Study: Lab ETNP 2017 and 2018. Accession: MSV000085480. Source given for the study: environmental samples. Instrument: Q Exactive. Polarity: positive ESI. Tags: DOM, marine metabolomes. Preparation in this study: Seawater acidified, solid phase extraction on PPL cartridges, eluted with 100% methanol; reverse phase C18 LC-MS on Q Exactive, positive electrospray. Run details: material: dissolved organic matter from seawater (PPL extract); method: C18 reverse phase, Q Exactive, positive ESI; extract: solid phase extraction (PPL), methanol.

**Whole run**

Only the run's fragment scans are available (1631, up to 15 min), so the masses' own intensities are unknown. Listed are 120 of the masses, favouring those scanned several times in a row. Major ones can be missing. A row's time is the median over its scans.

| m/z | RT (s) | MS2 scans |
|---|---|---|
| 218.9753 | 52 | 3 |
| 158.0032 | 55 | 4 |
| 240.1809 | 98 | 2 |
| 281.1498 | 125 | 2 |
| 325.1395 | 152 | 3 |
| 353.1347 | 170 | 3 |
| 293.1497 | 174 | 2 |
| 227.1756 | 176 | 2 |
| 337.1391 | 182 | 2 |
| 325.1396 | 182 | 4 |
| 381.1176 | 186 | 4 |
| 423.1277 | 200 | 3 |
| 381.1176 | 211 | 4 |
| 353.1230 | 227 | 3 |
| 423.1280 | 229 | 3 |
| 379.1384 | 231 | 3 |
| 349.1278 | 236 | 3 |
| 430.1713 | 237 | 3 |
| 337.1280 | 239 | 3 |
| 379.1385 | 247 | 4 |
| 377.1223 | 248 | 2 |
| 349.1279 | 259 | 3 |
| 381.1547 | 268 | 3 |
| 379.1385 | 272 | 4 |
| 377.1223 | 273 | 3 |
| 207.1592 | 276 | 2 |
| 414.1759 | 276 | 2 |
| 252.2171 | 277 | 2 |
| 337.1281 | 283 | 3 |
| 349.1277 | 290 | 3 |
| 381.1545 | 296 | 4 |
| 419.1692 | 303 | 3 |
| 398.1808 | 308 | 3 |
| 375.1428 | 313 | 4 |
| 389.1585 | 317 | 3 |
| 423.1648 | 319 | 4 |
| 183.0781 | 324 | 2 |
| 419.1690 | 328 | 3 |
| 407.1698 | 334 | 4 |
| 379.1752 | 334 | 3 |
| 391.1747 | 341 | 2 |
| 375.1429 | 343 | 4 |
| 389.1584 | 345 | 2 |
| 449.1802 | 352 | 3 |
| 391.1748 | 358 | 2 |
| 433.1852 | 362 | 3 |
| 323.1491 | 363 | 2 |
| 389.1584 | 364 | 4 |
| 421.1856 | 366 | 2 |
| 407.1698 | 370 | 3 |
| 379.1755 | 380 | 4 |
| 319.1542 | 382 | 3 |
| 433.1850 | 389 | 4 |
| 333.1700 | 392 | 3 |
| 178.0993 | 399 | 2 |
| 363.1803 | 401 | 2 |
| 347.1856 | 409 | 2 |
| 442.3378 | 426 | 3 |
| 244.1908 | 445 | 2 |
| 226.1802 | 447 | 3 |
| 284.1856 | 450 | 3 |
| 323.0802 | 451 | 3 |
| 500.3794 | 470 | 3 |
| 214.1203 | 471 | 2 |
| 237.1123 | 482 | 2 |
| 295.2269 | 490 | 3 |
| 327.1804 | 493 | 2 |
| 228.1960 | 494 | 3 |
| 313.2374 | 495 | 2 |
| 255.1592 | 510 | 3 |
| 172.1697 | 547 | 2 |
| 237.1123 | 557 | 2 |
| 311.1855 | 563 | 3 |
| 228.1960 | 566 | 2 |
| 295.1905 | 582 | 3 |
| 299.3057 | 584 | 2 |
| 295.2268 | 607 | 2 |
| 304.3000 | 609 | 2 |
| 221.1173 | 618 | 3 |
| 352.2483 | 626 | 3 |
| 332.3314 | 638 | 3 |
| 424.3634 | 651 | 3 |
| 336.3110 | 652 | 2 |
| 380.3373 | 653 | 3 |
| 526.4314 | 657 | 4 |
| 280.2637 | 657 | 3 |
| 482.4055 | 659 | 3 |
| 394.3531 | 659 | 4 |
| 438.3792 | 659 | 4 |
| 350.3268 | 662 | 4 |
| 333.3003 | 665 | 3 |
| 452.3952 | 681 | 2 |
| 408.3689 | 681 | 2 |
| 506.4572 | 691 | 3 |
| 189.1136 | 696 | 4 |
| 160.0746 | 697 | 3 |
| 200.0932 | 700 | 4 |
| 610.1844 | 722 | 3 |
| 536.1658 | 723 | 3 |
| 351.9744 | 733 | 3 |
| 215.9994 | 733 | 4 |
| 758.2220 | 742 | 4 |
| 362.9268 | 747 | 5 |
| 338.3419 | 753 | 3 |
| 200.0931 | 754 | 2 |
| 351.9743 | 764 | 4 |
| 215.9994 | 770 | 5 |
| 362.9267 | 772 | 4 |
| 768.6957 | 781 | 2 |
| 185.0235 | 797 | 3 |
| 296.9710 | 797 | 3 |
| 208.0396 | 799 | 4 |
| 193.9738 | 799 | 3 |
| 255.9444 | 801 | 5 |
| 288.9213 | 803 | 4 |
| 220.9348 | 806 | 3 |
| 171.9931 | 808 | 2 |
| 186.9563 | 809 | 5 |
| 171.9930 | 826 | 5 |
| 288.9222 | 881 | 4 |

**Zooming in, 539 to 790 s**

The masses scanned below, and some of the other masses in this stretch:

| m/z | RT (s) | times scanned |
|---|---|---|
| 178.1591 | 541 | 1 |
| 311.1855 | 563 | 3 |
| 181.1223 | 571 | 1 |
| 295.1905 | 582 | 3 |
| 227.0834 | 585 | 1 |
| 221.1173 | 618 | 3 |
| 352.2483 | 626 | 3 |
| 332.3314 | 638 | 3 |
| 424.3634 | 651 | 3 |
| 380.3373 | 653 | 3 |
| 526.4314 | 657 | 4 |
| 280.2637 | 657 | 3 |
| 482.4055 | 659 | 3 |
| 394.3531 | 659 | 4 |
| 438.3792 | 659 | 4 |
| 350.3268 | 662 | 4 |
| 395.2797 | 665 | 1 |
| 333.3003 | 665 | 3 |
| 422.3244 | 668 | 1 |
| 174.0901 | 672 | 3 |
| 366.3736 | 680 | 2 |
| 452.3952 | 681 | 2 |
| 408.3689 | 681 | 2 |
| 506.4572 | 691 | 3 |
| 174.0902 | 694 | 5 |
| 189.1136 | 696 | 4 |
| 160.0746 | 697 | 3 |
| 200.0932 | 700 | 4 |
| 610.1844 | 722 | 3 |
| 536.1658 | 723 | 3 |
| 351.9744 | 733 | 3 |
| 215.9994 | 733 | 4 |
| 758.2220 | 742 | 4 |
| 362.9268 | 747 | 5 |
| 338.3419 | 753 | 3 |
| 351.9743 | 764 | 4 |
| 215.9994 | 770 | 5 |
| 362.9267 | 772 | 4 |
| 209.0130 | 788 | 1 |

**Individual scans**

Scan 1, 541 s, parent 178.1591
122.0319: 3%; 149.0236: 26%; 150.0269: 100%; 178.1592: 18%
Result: Best ion formula, uncertain: C12H20N+. This ion alone may not settle the call. Some main peaks are unassigned, so the spectrum may be mixed.

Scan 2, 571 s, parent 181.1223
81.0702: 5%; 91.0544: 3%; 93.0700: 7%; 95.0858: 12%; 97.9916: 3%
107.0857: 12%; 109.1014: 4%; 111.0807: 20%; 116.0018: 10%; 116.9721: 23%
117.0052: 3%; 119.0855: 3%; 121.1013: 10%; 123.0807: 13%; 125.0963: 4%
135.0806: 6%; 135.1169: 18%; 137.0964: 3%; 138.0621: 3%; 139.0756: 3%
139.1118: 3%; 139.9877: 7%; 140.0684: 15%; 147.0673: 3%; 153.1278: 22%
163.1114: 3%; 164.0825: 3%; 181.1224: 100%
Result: C11H17O2+; most likely C11H16O2 as [M+H]+. No structure assigned.
Annotated peaks: 81.0702: C6H9+; 91.0544: C7H7+ (C4H10O2 lost); 93.0700: C7H9+ (C4H8O2 lost); 95.0858: C7H11+ (C4H6O2 lost); 107.0857: C8H11+ (C3H6O2 lost); 109.1014: C8H13+ (C3H4O2 lost); 111.0807: C7H11O+ (C4H6O lost); 119.0855: C9H11+ (C2H6O2 lost); 121.1013: C9H13+ (C2H4O2 lost); 123.0807: C8H11O+ (C3H6O lost); 125.0963: C8H13O+ (C3H4O lost); 135.0806: C9H11O+ (C2H6O lost); 135.1169: C10H15+ (CH2O2 lost); 137.0964: C9H13O+ (C2H4O lost); 139.0756: C8H11O2+ (C3H6 lost); 139.1118: C9H15O+ (C2H2O lost); 153.1278: C10H17O+ (CO lost); 163.1114: C11H15O+ (H2O lost); 181.1224: precursor

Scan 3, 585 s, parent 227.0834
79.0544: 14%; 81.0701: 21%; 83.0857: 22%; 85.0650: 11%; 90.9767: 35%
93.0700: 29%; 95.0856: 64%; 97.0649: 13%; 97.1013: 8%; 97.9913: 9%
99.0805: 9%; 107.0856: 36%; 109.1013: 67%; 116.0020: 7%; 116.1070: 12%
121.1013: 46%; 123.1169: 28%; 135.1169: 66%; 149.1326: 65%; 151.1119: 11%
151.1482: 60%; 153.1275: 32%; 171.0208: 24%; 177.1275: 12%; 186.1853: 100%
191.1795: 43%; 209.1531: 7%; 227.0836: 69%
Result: Mass differences fit C4H8 to 171.0208. Low-mass fragments fit 151.1119 C10H15O+, 135.1169 C10H15+, 123.1169 C9H15+, 121.1013 C9H13+, 109.1013 C8H13+, 107.0856 C8H11+, 99.0805 C6H11O+, 97.1013 C7H13+, 97.0649 C6H9O+, 95.0856 C7H11+, 93.0700 C7H9+, 85.0650 C5H9O+, 83.0857 C6H11+, 81.0701 C6H9+, 79.0544 C6H7+. No formula scored well. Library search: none.

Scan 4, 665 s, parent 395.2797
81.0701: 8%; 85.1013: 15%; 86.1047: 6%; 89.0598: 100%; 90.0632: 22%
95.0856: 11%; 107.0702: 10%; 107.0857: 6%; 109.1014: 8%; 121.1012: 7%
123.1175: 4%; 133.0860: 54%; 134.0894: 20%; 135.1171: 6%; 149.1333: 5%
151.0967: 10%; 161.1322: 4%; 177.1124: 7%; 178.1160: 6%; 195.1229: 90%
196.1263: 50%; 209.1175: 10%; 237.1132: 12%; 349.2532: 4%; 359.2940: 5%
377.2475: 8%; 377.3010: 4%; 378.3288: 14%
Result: Ion formula C23H39O5+; adduct and structure open. A better scan would help confirm this.
Annotated peaks: 81.0701: C6H9+; 85.1013: C6H13+; 95.0856: C7H11+; 107.0702: C4H11O3+; 107.0857: C8H11+; 109.1014: C8H13+; 121.1012: C9H13+; 123.1175: C9H15+; 135.1171: C10H15+; 149.1333: C11H17+; 151.0967: C6H15O4+; 161.1322: C12H17+; 195.1229: C8H19O5+; 209.1175: C12H17O3+; 237.1132: C13H17O4+

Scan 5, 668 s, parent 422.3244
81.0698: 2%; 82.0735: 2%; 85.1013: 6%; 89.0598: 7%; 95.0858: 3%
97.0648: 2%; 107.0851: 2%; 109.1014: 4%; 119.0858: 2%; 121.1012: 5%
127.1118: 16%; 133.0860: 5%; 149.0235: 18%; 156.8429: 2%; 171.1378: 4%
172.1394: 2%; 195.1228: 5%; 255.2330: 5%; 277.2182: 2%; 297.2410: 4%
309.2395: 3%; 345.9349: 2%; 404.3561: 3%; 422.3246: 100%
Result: Ion formula C23H45NNaO4+; adduct and structure open. This ion alone may not settle the call.
Annotated peaks: 81.0698: C6H9+; 85.1013: C6H13+; 95.0858: C7H11+; 97.0648: C6H9O+; 107.0851: C8H11+; 109.1014: C8H13+; 119.0858: C9H11+; 121.1012: C9H13+; 127.1118: C8H15O+; 171.1378: C10H19O2+; 255.2330: C16H31O2+; 297.2410: C16H34NaO3+; 309.2395: C17H34NaO3+; 422.3246: precursor

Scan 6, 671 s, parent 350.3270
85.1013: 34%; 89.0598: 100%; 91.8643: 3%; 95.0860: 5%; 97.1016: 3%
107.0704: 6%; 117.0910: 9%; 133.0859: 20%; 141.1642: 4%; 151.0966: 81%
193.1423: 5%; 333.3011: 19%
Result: Tentatively 2-[2-(2-tridecoxyethoxy)ethoxy]ethanol, CCCCCCCCCCCCCOCCOCCOCCO or a related isomer (C19H40O4, [M+NH4]+). Likely class: Organooxygen compounds.
Annotated peaks: 85.1013: C6H13+; 95.0860: C7H11+; 107.0704: C4H11O3+; 117.0910: C6H13O2+; 151.0966: C6H15O4+; 333.3011: C19H41O4+ (NH3 lost)

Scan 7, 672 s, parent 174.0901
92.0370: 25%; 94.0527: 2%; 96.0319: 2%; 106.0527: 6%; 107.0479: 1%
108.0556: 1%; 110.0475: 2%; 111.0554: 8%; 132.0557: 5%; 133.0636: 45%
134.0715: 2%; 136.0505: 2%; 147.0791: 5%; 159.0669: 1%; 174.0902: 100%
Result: Mass differences fit HCN to 147.0791. Low-mass fragments fit 134.0715 C7H8N3+, 132.0557 C7H6N3+. No formula scored well. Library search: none.

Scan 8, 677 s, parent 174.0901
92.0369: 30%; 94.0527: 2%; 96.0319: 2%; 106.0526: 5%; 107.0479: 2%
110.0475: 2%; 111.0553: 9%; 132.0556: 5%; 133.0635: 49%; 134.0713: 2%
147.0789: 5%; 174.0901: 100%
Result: Mass differences fit HCN to 147.0789. Low-mass fragments fit 132.0556 C7H6N3+. No formula scored well. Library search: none.

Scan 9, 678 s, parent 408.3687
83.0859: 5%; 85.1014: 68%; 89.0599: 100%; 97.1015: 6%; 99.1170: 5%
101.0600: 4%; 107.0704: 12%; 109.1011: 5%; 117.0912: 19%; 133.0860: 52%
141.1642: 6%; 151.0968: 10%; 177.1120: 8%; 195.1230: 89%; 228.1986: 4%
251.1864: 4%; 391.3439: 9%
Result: C22H50NO5+; most likely C22H46O5 as [M+NH4]+. No structure assigned. Likely class: Organooxygen compounds.
Chance of each structure for C22H46O5 [M+NH4]+: CCCCCCCCCCOCC(C)OCC(C)OCC(C)OCC(C)O (0.25); 2-[2-[2-(2-tetradecoxyethoxy)ethoxy]ethoxy]ethanol, CCCCCCCCCCCCCCOCCOCCOCCOCCO (0.14); 1-[2-[2-[2-(2-butoxyethoxy)ethoxy]ethoxy]ethoxy]decane, CCCCCCCCCCOCCOCCOCCOCCOCCCC (0.10); none of these (0.51)
Annotated peaks: 83.0859: C6H11+; 85.1014: C6H13+; 97.1015: C7H13+; 99.1170: C7H15+; 107.0704: C4H11O3+; 109.1011: C8H13+; 117.0912: C6H13O2+; 141.1642: C10H21+; 151.0968: C6H15O4+; 195.1230: C8H19O5+

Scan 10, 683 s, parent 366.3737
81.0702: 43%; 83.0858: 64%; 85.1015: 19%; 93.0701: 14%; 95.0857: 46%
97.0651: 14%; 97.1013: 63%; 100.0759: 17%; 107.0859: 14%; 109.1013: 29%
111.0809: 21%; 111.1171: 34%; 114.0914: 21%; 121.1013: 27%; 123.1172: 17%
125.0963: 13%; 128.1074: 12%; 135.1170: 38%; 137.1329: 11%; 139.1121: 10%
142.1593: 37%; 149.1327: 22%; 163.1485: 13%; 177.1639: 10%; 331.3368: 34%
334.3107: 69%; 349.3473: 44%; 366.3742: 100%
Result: Ion formula C24H48NO+; adduct and structure open.
Annotated peaks: 81.0702: C6H9+; 83.0858: C6H11+; 85.1015: C6H13+; 93.0701: C7H9+; 95.0857: C7H11+; 97.0651: C6H9O+; 97.1013: C7H13+; 100.0759: C5H10NO+; 107.0859: C8H11+; 109.1013: C8H13+; 111.0809: C7H11O+; 111.1171: C8H15+; 114.0914: C6H12NO+; 121.1013: C9H13+; 123.1172: C9H15+; 125.0963: C8H13O+; 128.1074: C7H14NO+; 135.1170: C10H15+; 137.1329: C10H17+; 139.1121: C9H15O+; 142.1593: C9H20N+; 149.1327: C11H17+; 163.1485: C12H19+; 177.1639: C13H21+; 331.3368: C24H43+ (H2O + NH3 lost); 349.3473: C24H45O+ (NH3 lost); 366.3742: precursor

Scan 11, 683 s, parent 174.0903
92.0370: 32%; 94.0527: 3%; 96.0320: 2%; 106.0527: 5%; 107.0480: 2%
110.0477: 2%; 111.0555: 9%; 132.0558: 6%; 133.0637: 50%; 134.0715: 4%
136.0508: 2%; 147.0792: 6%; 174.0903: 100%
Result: Mass differences fit HCN to 147.0792. Low-mass fragments fit 134.0715 C7H8N3+, 132.0558 C7H6N3+. No formula scored well. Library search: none.

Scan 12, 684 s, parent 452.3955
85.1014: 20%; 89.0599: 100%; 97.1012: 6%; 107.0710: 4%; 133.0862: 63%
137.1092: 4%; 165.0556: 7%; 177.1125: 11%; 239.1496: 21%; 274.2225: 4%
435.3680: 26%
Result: Likely CCCCCCCCCCCCCCOCCOCCOCCOCCOCCO or a close isomer (C24H50O6, [M+NH4]+). Likely class: Organooxygen compounds.
Annotated peaks: 85.1014: C6H13+; 97.1012: C7H13+; 107.0710: C4H11O3+; 239.1496: C10H23O6+; 435.3680: C24H51O6+ (NH3 lost)

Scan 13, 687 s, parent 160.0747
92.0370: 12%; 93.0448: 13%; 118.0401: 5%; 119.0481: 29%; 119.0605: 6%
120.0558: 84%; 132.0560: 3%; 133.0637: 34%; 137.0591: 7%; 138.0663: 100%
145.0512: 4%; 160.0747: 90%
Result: Mass differences fit HCN to 133.0637. Low-mass fragments fit 120.0558 C6H6N3+, 119.0605 C7H7N2+, 93.0448 C5H5N2+. No formula scored well. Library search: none.

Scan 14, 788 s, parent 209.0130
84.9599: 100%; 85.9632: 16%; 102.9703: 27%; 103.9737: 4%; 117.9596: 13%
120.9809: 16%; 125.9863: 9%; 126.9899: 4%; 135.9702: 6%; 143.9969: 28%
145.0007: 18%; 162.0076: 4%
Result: Reads as inorganic or metal-containing ion.

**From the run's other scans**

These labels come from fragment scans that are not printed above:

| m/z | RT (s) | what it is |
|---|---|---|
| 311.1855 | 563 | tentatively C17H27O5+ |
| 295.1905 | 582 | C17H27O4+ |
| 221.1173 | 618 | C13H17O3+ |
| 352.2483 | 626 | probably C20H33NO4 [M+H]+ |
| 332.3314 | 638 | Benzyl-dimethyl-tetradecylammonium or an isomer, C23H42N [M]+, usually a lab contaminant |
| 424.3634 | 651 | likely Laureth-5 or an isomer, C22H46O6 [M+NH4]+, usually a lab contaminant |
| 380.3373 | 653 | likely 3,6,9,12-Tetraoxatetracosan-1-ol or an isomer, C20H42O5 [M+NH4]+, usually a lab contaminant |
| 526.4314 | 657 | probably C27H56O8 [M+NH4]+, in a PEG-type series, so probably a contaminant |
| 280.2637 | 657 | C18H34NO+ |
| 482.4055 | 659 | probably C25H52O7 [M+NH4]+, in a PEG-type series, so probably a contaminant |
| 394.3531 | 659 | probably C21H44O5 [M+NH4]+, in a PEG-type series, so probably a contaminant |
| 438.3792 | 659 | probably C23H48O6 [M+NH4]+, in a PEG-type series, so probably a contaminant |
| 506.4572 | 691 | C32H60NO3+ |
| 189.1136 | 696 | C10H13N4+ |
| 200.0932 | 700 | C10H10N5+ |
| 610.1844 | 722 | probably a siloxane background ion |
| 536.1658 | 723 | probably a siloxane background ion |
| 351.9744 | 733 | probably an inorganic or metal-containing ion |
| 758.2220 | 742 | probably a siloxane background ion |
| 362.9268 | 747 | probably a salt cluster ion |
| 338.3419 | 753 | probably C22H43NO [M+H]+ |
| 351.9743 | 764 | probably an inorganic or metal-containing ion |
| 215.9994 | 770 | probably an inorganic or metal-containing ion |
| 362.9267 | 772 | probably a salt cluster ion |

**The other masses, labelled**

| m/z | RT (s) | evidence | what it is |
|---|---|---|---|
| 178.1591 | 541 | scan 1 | tentatively C12H20N+ (the spectrum may be mixed) |
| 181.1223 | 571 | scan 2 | probably C11H16O2 [M+H]+ |
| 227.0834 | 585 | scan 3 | unknown |
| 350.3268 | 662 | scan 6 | tentatively 2-[2-(2-tridecoxyethoxy)ethoxy]ethanol or an isomer, C19H40O4 [M+NH4]+, usually a lab contaminant |
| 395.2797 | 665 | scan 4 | probably C23H39O5+ |
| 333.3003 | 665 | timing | probably [M+H]+ of the molecule that gives 350.3268 (tentatively 2-[2-(2-tridecoxyethoxy)ethoxy]ethanol or an isomer), usually a lab contaminant |
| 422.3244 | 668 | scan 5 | probably C23H45NNaO4+ |
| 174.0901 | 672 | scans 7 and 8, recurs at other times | unknown (perhaps background, or a peak's tail) |
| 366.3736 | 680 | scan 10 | C24H48NO+ |
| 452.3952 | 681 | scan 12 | likely CCCCCCCCCCCCCCOCCOCCOCCOCCOCCO or an isomer, C24H50O6 [M+NH4]+, usually a lab contaminant |
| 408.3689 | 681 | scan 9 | probably C22H46O5 [M+NH4]+, in a PEG-type series, so probably a contaminant |
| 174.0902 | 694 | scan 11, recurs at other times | unknown (perhaps background, or a peak's tail) |
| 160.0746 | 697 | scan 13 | unknown |
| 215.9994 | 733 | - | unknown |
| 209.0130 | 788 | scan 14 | probably an inorganic or metal-containing ion |

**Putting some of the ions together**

- At 662 s, 2 masses probably come from one molecule, tentatively 2-[2-(2-tridecoxyethoxy)ethoxy]ethanol or an isomer (C19H40O4), usually a lab contaminant: 350.3268 [M+NH4]+ and 333.3003 [M+H]+.